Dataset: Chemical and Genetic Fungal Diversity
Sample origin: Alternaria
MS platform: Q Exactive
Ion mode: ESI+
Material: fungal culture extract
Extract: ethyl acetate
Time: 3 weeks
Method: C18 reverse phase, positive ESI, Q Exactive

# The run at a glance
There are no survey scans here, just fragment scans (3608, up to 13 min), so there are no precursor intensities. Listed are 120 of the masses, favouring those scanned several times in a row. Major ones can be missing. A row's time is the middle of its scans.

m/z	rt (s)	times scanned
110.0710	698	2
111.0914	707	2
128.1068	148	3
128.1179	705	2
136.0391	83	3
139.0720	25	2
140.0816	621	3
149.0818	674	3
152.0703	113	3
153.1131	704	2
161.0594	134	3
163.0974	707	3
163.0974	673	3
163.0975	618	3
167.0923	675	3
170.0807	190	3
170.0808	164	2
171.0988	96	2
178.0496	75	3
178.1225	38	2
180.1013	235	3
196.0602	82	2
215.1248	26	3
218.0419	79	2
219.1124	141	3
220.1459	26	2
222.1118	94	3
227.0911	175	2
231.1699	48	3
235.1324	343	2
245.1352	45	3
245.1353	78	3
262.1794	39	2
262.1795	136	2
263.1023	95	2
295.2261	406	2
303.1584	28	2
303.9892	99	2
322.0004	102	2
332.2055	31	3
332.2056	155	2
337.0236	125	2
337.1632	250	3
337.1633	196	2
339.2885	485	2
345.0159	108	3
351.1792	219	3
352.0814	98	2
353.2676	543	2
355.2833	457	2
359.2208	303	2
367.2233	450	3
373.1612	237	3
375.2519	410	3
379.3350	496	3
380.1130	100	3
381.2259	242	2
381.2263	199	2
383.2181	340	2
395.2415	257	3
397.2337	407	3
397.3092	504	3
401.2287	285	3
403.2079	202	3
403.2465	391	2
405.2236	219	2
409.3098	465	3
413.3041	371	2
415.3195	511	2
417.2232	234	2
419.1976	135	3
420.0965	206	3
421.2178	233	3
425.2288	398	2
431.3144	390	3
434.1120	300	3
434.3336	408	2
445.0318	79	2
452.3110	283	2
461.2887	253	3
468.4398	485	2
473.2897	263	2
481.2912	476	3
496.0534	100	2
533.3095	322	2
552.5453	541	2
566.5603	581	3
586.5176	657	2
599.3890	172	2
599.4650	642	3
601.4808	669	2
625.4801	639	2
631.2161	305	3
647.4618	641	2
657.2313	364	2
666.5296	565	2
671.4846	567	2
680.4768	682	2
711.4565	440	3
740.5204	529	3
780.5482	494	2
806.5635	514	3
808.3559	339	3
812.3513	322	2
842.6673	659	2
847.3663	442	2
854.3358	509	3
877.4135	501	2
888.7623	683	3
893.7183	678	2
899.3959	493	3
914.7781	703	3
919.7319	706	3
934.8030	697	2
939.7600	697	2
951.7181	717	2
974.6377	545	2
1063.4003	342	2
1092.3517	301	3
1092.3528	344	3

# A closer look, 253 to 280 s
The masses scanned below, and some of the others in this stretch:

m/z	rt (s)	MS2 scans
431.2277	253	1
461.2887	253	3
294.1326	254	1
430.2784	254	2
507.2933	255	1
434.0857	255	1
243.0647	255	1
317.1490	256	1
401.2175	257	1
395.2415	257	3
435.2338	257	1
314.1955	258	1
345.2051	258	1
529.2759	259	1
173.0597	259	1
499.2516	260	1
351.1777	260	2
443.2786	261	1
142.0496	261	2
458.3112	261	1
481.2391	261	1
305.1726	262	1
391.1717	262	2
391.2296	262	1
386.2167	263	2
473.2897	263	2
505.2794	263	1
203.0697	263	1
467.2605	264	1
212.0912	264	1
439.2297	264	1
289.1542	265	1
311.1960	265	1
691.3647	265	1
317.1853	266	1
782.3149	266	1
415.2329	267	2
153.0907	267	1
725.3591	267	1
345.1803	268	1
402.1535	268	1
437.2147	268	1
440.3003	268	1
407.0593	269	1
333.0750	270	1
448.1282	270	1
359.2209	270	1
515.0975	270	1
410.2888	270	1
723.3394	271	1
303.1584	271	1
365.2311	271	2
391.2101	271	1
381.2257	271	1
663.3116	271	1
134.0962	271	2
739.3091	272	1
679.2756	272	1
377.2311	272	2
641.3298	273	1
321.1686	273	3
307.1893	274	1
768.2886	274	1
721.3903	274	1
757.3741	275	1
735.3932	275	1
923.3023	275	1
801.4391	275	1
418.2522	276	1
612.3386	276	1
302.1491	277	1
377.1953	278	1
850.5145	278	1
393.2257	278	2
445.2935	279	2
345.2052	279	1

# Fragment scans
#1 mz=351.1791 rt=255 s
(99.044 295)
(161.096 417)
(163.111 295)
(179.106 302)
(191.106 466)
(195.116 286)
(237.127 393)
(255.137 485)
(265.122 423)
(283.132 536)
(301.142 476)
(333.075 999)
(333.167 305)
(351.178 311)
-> Likely formula C19H26O6 ([M+H]+, ion C19H27O6+). (p = 0.83).
Possible structures for C19H26O6 [M+H]+ (probability):
- COC(=O)C(C)=CCCC(C)=CCC1(CC(=O)O)CC(=O)CCC1=O: 7%
- C=C(CCC(=O)O)C1CCC2(C)OC3=C(CC12)C(=O)C(OC)CC3O (in silico): 3%
- none of these: 90%
Annotated peaks:
- 99.044 C5H7O2+
- 161.096 C11H13O+
- 163.111 C11H15O+
- 179.106 C11H15O2+
- 191.106 C12H15O2+
- 237.127 C17H17O+
- 255.137 C17H19O2+
- 265.122 C18H17O2+
- 283.132 C18H19O3+
- 301.142 C18H21O4+
- 351.178 C19H27O6+ (precursor)

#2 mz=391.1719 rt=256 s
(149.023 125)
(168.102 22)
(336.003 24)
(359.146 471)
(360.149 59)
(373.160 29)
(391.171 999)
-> Likely formula C19H28O7 ([M+Na]+, ion C19H28NaO7+). (p = 0.97).
Annotated peaks:
- 149.023 C8H5O3+
- 359.146 C18H24NaO6+ (loss of CH4O)
- 373.160 C19H26NaO6+ (loss of H2O)
- 391.171 C19H28NaO7+ (precursor)

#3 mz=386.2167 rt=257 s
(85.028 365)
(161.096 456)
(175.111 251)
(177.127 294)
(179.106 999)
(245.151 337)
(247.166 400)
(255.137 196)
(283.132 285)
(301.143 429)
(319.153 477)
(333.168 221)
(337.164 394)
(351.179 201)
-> Comes out with scan 2, and together they fit one molecule, C19H28O7, as [M+Na]+ there and [M+NH4]+ here. That would make the ion C19H32NO7+.
Annotated peaks:
- 85.028 C4H5O2+
- 161.096 C11H13O+
- 175.111 C12H15O+
- 177.127 C12H17O+
- 179.106 C11H15O2+
- 255.137 C17H19O2+
- 283.132 C18H19O3+
- 301.143 C18H21O4+
- 319.153 C18H23O5+
- 333.168 C19H25O5+ (loss of 2 H2O + NH3)
- 337.164 C18H25O6+
- 351.179 C19H27O6+ (loss of H2O + NH3)

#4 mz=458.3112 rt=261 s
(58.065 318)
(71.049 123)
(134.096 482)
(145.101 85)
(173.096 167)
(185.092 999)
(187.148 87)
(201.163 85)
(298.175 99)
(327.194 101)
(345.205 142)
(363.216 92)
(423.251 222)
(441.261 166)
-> Small ions: 145.101 C11H13+, 134.096 C9H12N+, 71.049 C4H7O+, 58.065 C3H8N+.

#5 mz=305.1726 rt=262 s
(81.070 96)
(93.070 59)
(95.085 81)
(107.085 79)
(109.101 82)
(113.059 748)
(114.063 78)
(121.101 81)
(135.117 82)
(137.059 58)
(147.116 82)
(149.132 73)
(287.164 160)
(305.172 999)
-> Best ion formula, uncertain: C16H26NaO4+. (p = 0.60).
Annotated peaks:
- 81.070 C6H9+
- 93.070 C7H9+
- 95.085 C7H11+
- 107.085 C8H11+
- 109.101 C8H13+
- 113.059 C6H9O2+
- 135.117 C10H15+
- 137.059 C8H9O2+
- 147.116 C11H15+
- 149.132 C11H17+
- 305.172 C16H26NaO4+ (precursor)

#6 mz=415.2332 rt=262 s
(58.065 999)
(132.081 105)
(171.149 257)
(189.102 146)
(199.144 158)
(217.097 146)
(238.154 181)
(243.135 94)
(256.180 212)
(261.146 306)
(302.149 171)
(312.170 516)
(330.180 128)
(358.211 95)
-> Likely Tentoxin, CC(C)CC1NC(=O)C(C)N(C)C(=O)CNC(=O)C(=Cc2ccccc2)N(C)C1=O or a close isomer (C22H30N4O4, [M+H]+). (p = 0.82). Class: Carboxylic acids and derivatives.
Annotated peaks:
- 58.065 C3H8N+
- 132.081 C9H10N+
- 171.149 C9H19N2O+
- 189.102 C11H13N2O+
- 199.144 C10H19N2O2+
- 217.097 C12H13N2O2+
- 238.154 C12H20N3O2+
- 256.180 C16H22N3+
- 261.146 C14H19N3O2+•
- 302.149 C16H20N3O3+
- 312.170 C18H22N3O2+
- 330.180 C18H24N3O3+ (loss of C4H7NO)
- 358.211 C20H28N3O3+ (loss of C2H3NO)

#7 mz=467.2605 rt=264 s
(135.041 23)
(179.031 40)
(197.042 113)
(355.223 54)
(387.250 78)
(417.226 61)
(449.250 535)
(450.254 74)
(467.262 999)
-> Likely formula C23H40O8 ([M+Na]+, ion C23H40NaO8+). (p = 0.96).
Annotated peaks:
- 135.041 C6H8NaO2+
- 179.031 C7H8NaO4+
- 197.042 C7H10NaO5+
- 387.250 C22H36NaO4+ (loss of CH4O4)
- 449.250 C23H38NaO7+ (loss of H2O)
- 467.262 C23H40NaO8+ (precursor)

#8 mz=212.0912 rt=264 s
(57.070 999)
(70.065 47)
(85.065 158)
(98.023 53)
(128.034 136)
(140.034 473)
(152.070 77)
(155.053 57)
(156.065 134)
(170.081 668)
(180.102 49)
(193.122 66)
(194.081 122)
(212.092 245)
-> Ion formula C10H14NO4+; adduct and structure open. (p = 1.00).
Annotated peaks:
- 57.070 C4H9+
- 70.065 C4H8N+
- 85.065 C5H9O+
- 98.023 C4H4NO2+
- 128.034 C5H6NO3+ (loss of C5H8O)
- 140.034 C6H6NO3+ (loss of C4H8O)
- 152.070 C8H10NO2+ (loss of C2H4O2)
- 156.065 C7H10NO3+ (loss of C3H4O)
- 170.081 C8H12NO3+ (loss of C2H2O)
- 194.081 C10H12NO3+ (loss of H2O)
- 212.092 C10H14NO4+ (precursor)

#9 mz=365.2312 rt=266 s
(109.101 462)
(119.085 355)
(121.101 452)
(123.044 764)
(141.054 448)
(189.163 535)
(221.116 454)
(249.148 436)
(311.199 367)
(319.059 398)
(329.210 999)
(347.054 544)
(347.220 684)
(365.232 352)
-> Ion formula C21H33O5+; adduct and structure open. (p = 1.00).
Annotated peaks:
- 109.101 C8H13+
- 119.085 C9H11+
- 123.044 C7H7O2+
- 141.054 C7H9O3+
- 189.163 C14H21+
- 221.116 C13H17O3+
- 249.148 C15H21O3+
- 311.199 C21H27O2+ (loss of 3 H2O)
- 329.210 C21H29O3+ (loss of 2 H2O)
- 347.220 C21H31O4+ (loss of H2O)
- 365.232 C21H33O5+ (precursor)

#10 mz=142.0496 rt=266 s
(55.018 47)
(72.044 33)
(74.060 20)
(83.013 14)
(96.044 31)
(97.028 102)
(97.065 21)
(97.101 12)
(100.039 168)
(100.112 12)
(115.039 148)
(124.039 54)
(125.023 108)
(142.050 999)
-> Ion formula C6H8NO3+; adduct and structure open. (p = 0.99).
Annotated peaks:
- 55.018 C3H3O+ (loss of C3H5NO2)
- 72.044 C3H6NO+ (loss of C3H2O2)
- 83.013 C4H3O2+ (loss of C2H5NO)
- 96.044 C5H6NO+ (loss of CH2O2)
- 97.028 C5H5O2+ (loss of CH3NO)
- 100.039 C4H6NO2+ (loss of C2H2O)
- 115.039 C5H7O3+ (loss of HCN)
- 124.039 C6H6NO2+ (loss of H2O)
- 125.023 C6H5O3+ (loss of NH3)
- 142.050 C6H8NO3+ (precursor)

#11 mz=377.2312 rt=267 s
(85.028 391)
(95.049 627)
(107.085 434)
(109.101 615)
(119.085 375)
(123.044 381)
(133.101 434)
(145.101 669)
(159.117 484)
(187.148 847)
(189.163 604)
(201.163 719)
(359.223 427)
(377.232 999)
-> Ion formula C22H33O5+; adduct and structure open. (p = 1.00). Class: Prenol lipids.
Annotated peaks:
- 85.028 C4H5O2+
- 95.049 C6H7O+
- 107.085 C8H11+
- 109.101 C8H13+
- 119.085 C9H11+
- 123.044 C7H7O2+
- 133.101 C10H13+
- 145.101 C11H13+
- 159.117 C12H15+
- 187.148 C14H19+
- 189.163 C14H21+
- 201.163 C15H21+
- 377.232 C22H33O5+ (precursor)

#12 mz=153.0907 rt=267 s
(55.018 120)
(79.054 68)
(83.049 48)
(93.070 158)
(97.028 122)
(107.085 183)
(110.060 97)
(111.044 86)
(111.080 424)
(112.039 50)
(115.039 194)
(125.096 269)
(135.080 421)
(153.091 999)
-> Ion formula C9H13O2+; adduct and structure open. (p = 1.00).
Annotated peaks:
- 55.018 C3H3O+ (loss of C6H10O)
- 79.054 C6H7+ (loss of C3H6O2)
- 83.049 C5H7O+ (loss of C4H6O)
- 93.070 C7H9+ (loss of C2H4O2)
- 97.028 C5H5O2+ (loss of C4H8)
- 107.085 C8H11+ (loss of CH2O2)
- 111.044 C6H7O2+ (loss of C3H6)
- 111.080 C7H11O+ (loss of C2H2O)
- 125.096 C8H13O+ (loss of CO)
- 135.080 C9H11O+ (loss of H2O)
- 153.091 C9H13O2+ (precursor)

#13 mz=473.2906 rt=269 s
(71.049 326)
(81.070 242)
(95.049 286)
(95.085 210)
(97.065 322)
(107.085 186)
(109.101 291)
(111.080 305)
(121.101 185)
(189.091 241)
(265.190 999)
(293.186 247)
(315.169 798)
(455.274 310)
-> Best ion formula, uncertain: C28H41O6+. A better scan would help confirm this. (p = 0.75).
Possible structures for C28H40O6 [M+H]+ (probability):
- CC1=CC(C)CCC2OC(C3=C(O)C(=O)C=C4OC(O)(C=C43)C(C)CC(C)C1)C(C)C(O)C2C: 10%
- CC1CC(C(C)(O)C2CCC3C4C5OC5C5(O)CC=CC(=O)C5(C)C4CCC32C)OC(=O)C1C: 8%
- none of these: 82%
Annotated peaks:
- 71.049 C4H7O+
- 81.070 C6H9+
- 95.049 C6H7O+
- 95.085 C7H11+
- 97.065 C6H9O+
- 107.085 C8H11+
- 109.101 C8H13+
- 111.080 C7H11O+
- 189.091 C12H13O2+

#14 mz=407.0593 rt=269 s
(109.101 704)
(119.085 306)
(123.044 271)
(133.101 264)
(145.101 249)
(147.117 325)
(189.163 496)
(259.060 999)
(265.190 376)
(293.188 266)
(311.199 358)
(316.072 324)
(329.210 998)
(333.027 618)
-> Small ions: 147.117 C11H15+, 145.101 C11H13+, 133.101 C10H13+, 123.044 C7H7O2+, 119.085 C9H11+, 109.101 C8H13+.

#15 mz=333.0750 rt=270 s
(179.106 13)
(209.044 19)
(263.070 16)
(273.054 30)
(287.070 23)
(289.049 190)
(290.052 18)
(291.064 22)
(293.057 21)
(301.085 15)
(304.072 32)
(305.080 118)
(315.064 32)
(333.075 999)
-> Ion formula C20H13O5+; adduct and structure open. (p = 0.99).
Possible structures for C20H12O5 [M+H]+ (probability):
- O=C1CCC(O)=c2c1c(O)cc1c3ccc(O)c4c3-c(ccc4=O)c21: 22%
- 1,4,9-trihydroxy-1,2-dihydroperylene-3,10-dione, O=c1ccc2c3c(c4ccc(O)c5c(=O)ccc2c45)C(O)CC(O)=c13: 20%
- Halenaquinone, CC12CCC(=O)c3coc(c31)C(=O)c1cc3c(cc12)C(=O)C=CC3=O: 7%
- none of these: 51%
Annotated peaks:
- 263.070 C17H11O3+ (loss of C3H2O2)
- 287.070 C19H11O3+ (loss of CH2O2)
- 291.064 C18H11O4+ (loss of C2H2O)
- 304.072 C19H12O4+•
- 305.080 C19H13O4+ (loss of CO)
- 315.064 C20H11O4+ (loss of H2O)
- 333.075 C20H13O5+ (precursor)

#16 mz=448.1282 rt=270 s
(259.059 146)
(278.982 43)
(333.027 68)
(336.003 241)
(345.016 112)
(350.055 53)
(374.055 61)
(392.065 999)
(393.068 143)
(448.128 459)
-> Likely metal adduct ion. (p = 0.50)

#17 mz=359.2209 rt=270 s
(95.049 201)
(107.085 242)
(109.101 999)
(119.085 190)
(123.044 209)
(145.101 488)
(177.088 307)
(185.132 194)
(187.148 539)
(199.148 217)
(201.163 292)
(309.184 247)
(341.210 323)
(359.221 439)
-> Ion formula C22H31O4+; adduct and structure open. (p = 0.97).
Annotated peaks:
- 95.049 C6H7O+
- 107.085 C8H11+
- 109.101 C8H13+
- 119.085 C9H11+
- 123.044 C7H7O2+
- 145.101 C11H13+
- 185.132 C14H17+
- 187.148 C14H19+
- 199.148 C15H19+
- 201.163 C15H21+
- 309.184 C21H25O2+
- 341.210 C22H29O3+ (loss of H2O)
- 359.221 C22H31O4+ (precursor)

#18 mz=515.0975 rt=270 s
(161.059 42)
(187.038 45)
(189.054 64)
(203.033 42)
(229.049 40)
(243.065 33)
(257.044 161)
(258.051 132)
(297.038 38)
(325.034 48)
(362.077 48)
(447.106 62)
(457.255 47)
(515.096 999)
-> Ion formula C28H19O10+; adduct and structure open. (p = 0.99).
Annotated peaks:
- 161.059 C10H9O2+
- 187.038 C11H7O3+
- 189.054 C11H9O3+
- 203.033 C11H7O4+
- 229.049 C13H9O4+
- 243.065 C14H11O4+
- 257.044 C14H9O5+
- 258.051 C14H10O5+•
- 297.038 C16H9O6+
- 325.034 C17H9O7+
- 362.077 C21H14O6+•
- 515.096 C28H19O10+ (precursor)

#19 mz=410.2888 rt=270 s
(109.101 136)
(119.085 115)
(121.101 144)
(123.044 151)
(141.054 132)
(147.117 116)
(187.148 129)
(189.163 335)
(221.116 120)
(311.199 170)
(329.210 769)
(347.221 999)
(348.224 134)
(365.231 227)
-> Likely formula C23H36O5 ([M+NH4]+, ion C23H40NO5+). (p = 0.96). Class: Prenol lipids.
Annotated peaks:
- 109.101 C8H13+
- 119.085 C9H11+
- 123.044 C7H7O2+
- 141.054 C7H9O3+
- 147.117 C11H15+
- 187.148 C14H19+
- 189.163 C14H21+
- 221.116 C13H17O3+
- 311.199 C21H27O2+
- 329.210 C21H29O3+
- 347.221 C21H31O4+
- 365.231 C21H33O5+ (loss of C2H7N)

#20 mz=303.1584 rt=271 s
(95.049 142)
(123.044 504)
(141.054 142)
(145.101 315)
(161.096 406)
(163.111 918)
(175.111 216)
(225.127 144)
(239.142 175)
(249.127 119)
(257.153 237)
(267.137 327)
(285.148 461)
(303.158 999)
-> Ion formula C18H23O4+; adduct and structure open. (p = 1.00).
Annotated peaks:
- 95.049 C6H7O+
- 123.044 C7H7O2+
- 141.054 C7H9O3+
- 145.101 C11H13+
- 161.096 C11H13O+
- 163.111 C11H15O+
- 175.111 C12H15O+
- 225.127 C16H17O+ (loss of C2H6O3)
- 239.142 C17H19O+ (loss of CH2O2 + H2O)
- 249.127 C18H17O+ (loss of 3 H2O)
- 257.153 C17H21O2+ (loss of CH2O2)
- 267.137 C18H19O2+ (loss of 2 H2O)
- 285.148 C18H21O3+ (loss of H2O)
- 303.158 C18H23O4+ (precursor)

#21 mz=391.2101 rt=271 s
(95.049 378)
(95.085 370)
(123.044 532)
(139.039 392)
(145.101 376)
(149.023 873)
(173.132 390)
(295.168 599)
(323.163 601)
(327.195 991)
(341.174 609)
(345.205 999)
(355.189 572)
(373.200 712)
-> Ion formula C22H31O6+; adduct and structure open. (p = 0.99).
Annotated peaks:
- 95.049 C6H7O+
- 95.085 C7H11+
- 123.044 C7H7O2+
- 139.039 C7H7O3+
- 145.101 C11H13+
- 149.023 C8H5O3+
- 173.132 C13H17+
- 295.168 C20H23O2+
- 323.163 C21H23O3+
- 327.195 C21H27O3+ (loss of CH2O2 + H2O)
- 341.174 C21H25O4+
- 345.205 C21H29O4+ (loss of CH2O2)
- 355.189 C22H27O4+ (loss of 2 H2O)
- 373.200 C22H29O5+ (loss of H2O)

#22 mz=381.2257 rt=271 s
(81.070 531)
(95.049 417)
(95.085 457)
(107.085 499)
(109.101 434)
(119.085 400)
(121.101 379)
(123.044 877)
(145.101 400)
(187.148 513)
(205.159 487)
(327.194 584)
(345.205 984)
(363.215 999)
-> Ion formula C21H33O6+; adduct and structure open. (p = 0.99).
Annotated peaks:
- 81.070 C6H9+
- 95.049 C6H7O+
- 95.085 C7H11+
- 107.085 C8H11+
- 109.101 C8H13+
- 119.085 C9H11+
- 123.044 C7H7O2+
- 145.101 C11H13+
- 187.148 C14H19+
- 205.159 C14H21O+
- 327.194 C21H27O3+ (loss of 3 H2O)
- 345.205 C21H29O4+ (loss of 2 H2O)
- 363.215 C21H31O5+ (loss of H2O)

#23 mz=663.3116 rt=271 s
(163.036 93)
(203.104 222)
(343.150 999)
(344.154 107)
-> Ion formula C36H48NaO10+; adduct and structure open. (p = 0.92).
Annotated peaks:
- 163.036 C7H8NaO3+
- 203.104 C11H16NaO2+
- 343.150 C18H24NaO5+

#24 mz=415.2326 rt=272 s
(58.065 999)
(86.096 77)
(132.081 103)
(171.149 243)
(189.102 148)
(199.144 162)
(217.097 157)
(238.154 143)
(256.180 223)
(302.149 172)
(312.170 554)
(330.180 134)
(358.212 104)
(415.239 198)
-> Level 2: Tentoxin | C22H30N4O4 | [M+H]+ | CC(C)CC1NC(=O)C(C)N(C)C(=O)CNC(=O)C(=Cc2ccccc2)N(C)C1=O Isomers are not excluded. Compound class: Carboxylic acids and derivatives.
Annotated peaks:
- 58.065 C3H8N+
- 86.096 C5H12N+
- 132.081 C9H10N+
- 171.149 C9H19N2O+
- 189.102 C11H13N2O+
- 199.144 C10H19N2O2+
- 217.097 C12H13N2O2+
- 238.154 C12H20N3O2+
- 256.180 C16H22N3+
- 302.149 C16H20N3O3+
- 312.170 C18H22N3O2+
- 330.180 C18H24N3O3+ (loss of C4H7NO)
- 358.212 C20H28N3O3+ (loss of C2H3NO)

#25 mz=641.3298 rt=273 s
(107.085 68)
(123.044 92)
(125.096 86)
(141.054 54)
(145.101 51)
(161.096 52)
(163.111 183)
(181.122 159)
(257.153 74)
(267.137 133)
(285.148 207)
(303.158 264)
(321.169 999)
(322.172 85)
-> Ion formula C36H49O10+; adduct and structure open. (p = 0.93).
Annotated peaks:
- 107.085 C8H11+
- 123.044 C7H7O2+
- 125.096 C8H13O+
- 141.054 C7H9O3+
- 145.101 C11H13+
- 161.096 C11H13O+
- 163.111 C11H15O+
- 181.122 C11H17O2+
- 257.153 C17H21O2+
- 267.137 C18H19O2+
- 285.148 C18H21O3+
- 303.158 C18H23O4+
- 321.169 C18H25O5+

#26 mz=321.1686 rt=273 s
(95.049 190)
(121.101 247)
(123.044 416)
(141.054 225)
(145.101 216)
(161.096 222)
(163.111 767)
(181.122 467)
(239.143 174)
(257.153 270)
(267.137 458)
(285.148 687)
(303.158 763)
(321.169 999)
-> Ion formula C18H25O5+; adduct and structure open. (p = 1.00).
Annotated peaks:
- 95.049 C6H7O+
- 123.044 C7H7O2+
- 141.054 C7H9O3+
- 145.101 C11H13+
- 161.096 C11H13O+
- 163.111 C11H15O+
- 181.122 C11H17O2+
- 239.143 C17H19O+
- 257.153 C17H21O2+ (loss of CH2O2 + H2O)
- 267.137 C18H19O2+ (loss of 3 H2O)
- 285.148 C18H21O3+ (loss of 2 H2O)
- 303.158 C18H23O4+ (loss of H2O)
- 321.169 C18H25O5+ (precursor)

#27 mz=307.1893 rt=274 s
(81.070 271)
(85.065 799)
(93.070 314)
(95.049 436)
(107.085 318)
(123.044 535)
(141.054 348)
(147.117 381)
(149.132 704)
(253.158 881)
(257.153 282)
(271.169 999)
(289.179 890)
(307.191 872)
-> Ion formula C18H27O4+; adduct and structure open. (p = 1.00).
Annotated peaks:
- 81.070 C6H9+
- 85.065 C5H9O+
- 93.070 C7H9+
- 95.049 C6H7O+
- 107.085 C8H11+
- 123.044 C7H7O2+
- 141.054 C7H9O3+
- 147.117 C11H15+
- 149.132 C11H17+
- 253.158 C18H21O+ (loss of 3 H2O)
- 257.153 C17H21O2+
- 271.169 C18H23O2+ (loss of 2 H2O)
- 289.179 C18H25O3+ (loss of H2O)
- 307.191 C18H27O4+ (precursor)

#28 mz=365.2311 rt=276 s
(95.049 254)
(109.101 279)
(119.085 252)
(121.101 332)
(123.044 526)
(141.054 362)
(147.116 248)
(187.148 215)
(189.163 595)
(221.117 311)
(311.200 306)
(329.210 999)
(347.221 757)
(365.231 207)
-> Ion formula C21H33O5+; adduct and structure open. (p = 1.00).
Annotated peaks:
- 95.049 C6H7O+
- 109.101 C8H13+
- 119.085 C9H11+
- 123.044 C7H7O2+
- 141.054 C7H9O3+
- 147.116 C11H15+
- 187.148 C14H19+
- 189.163 C14H21+
- 221.117 C13H17O3+
- 311.200 C21H27O2+ (loss of 3 H2O)
- 329.210 C21H29O3+ (loss of 2 H2O)
- 347.221 C21H31O4+ (loss of H2O)
- 365.231 C21H33O5+ (precursor)

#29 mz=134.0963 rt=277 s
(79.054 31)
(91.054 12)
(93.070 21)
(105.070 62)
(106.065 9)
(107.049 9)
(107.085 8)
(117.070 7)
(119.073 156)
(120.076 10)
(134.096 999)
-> Ion formula C9H12N+; adduct and structure open. (p = 1.00).
Possible structures (probability):
- Halostachine, CNCC(O)c1ccccc1 as [M+H-H2O]+: 8%
- 2-methyl-1H-azonine, Cc1ccccccc[nH]1 as [M+H]+: 6%
- 3-methyl-1H-azonine, Cc1cccccc[nH]c1 as [M+H]+: 4%
- none of these: 82%
Annotated peaks:
- 79.054 C6H7+ (loss of C3H5N)
- 91.054 C7H7+ (loss of C2H5N)
- 93.070 C7H9+ (loss of C2H3N)
- 105.070 C8H9+ (loss of CH3N)
- 106.065 C7H8N+ (loss of C2H4)
- 107.085 C8H11+ (loss of HCN)
- 117.070 C9H9+ (loss of NH3)
- 119.073 C8H9N+•
- 134.096 C9H12N+ (precursor)

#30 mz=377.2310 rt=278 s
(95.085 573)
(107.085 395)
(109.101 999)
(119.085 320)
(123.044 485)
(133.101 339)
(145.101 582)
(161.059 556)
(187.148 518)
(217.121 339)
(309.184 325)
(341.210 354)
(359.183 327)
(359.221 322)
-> Ion formula C22H33O5+; adduct and structure open. (p = 1.00). Class: Prenol lipids.
Annotated peaks:
- 95.085 C7H11+
- 107.085 C8H11+
- 109.101 C8H13+
- 119.085 C9H11+
- 123.044 C7H7O2+
- 133.101 C10H13+
- 145.101 C11H13+
- 161.059 C10H9O2+
- 187.148 C14H19+
- 217.121 C14H17O2+
- 309.184 C21H25O2+
- 341.210 C22H29O3+ (loss of 2 H2O)
- 359.221 C22H31O4+ (loss of H2O)

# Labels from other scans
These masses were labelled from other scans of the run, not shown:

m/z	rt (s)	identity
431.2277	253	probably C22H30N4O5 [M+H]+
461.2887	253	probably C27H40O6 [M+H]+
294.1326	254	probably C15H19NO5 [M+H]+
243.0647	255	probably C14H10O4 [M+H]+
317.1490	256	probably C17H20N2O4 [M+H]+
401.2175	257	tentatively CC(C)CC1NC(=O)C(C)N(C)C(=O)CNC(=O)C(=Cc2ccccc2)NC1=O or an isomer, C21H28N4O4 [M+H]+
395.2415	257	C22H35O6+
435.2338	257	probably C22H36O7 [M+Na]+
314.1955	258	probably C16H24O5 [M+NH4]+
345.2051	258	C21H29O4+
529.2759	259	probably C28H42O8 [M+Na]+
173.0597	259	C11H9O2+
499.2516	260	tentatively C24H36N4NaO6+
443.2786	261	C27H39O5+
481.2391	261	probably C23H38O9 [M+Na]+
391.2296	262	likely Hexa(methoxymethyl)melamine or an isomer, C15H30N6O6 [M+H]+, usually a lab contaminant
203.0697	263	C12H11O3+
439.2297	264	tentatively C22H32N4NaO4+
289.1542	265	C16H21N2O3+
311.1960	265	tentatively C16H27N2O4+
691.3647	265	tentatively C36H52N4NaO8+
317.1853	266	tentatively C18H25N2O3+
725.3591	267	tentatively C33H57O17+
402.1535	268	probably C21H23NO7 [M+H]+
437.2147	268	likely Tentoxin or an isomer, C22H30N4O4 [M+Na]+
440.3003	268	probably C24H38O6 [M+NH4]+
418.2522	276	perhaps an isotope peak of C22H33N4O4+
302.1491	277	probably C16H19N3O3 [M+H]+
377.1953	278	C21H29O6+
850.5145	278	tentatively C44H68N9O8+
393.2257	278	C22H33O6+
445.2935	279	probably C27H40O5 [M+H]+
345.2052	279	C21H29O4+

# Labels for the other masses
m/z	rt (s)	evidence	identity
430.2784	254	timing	probably [M+NH4]+ of the molecule that gives 435.2338 (C22H36O7)
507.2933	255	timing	probably [M+H]+ of the molecule that gives 529.2759 (C28H42O8)
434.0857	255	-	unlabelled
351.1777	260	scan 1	probably C19H26O6 [M+H]+
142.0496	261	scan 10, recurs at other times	C6H8NO3+ (perhaps background, or a peak's tail)
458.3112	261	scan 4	unlabelled
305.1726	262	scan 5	tentatively C16H26NaO4+
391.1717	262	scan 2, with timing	probably [M+Na]+ of the molecule that gives 386.2167 (C19H28O7)
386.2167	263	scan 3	probably C19H28O7 [M+NH4]+
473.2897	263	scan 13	tentatively C28H41O6+
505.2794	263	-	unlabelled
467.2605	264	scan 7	probably C23H40O8 [M+Na]+
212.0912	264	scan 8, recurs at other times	C10H14NO4+ (perhaps background, or a peak's tail)
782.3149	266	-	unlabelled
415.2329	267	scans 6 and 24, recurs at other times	likely Tentoxin or an isomer, C22H30N4O4 [M+H]+ (perhaps background, or a peak's tail)
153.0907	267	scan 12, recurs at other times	C9H13O2+ (perhaps background, or a peak's tail)
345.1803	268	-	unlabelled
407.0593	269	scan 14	unlabelled
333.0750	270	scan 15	C20H13O5+
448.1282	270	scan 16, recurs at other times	probably a metal adduct ion (perhaps background, or a peak's tail)
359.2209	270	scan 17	C22H31O4+
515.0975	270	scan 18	C28H19O10+
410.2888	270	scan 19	probably C23H36O5 [M+NH4]+
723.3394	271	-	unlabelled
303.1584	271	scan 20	C18H23O4+
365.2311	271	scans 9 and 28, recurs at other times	C21H33O5+ (perhaps background, or a peak's tail)
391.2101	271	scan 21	C22H31O6+
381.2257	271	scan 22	C21H33O6+
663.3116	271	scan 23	C36H48NaO10+
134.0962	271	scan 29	C9H12N+
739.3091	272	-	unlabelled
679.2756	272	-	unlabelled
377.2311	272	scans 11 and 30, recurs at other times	C22H33O5+ (perhaps background, or a peak's tail)
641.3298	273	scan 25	C36H49O10+
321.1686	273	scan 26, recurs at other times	C18H25O5+ (perhaps background, or a peak's tail)
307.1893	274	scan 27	C18H27O4+
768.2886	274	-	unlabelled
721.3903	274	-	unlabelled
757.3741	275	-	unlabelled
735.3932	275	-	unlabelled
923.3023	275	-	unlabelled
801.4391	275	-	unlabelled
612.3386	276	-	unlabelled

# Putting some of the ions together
- At 257 s, 2 masses probably come from one molecule, C22H36O7: 435.2338 [M+Na]+ and 430.2784 [M+NH4]+.
- At 259 s, 2 masses probably come from one molecule, C28H42O8: 529.2759 [M+Na]+ and 507.2933 [M+H]+.
- At 263 s, 2 masses probably come from one molecule, C19H28O7: 386.2167 [M+NH4]+ and 391.1717 [M+Na]+.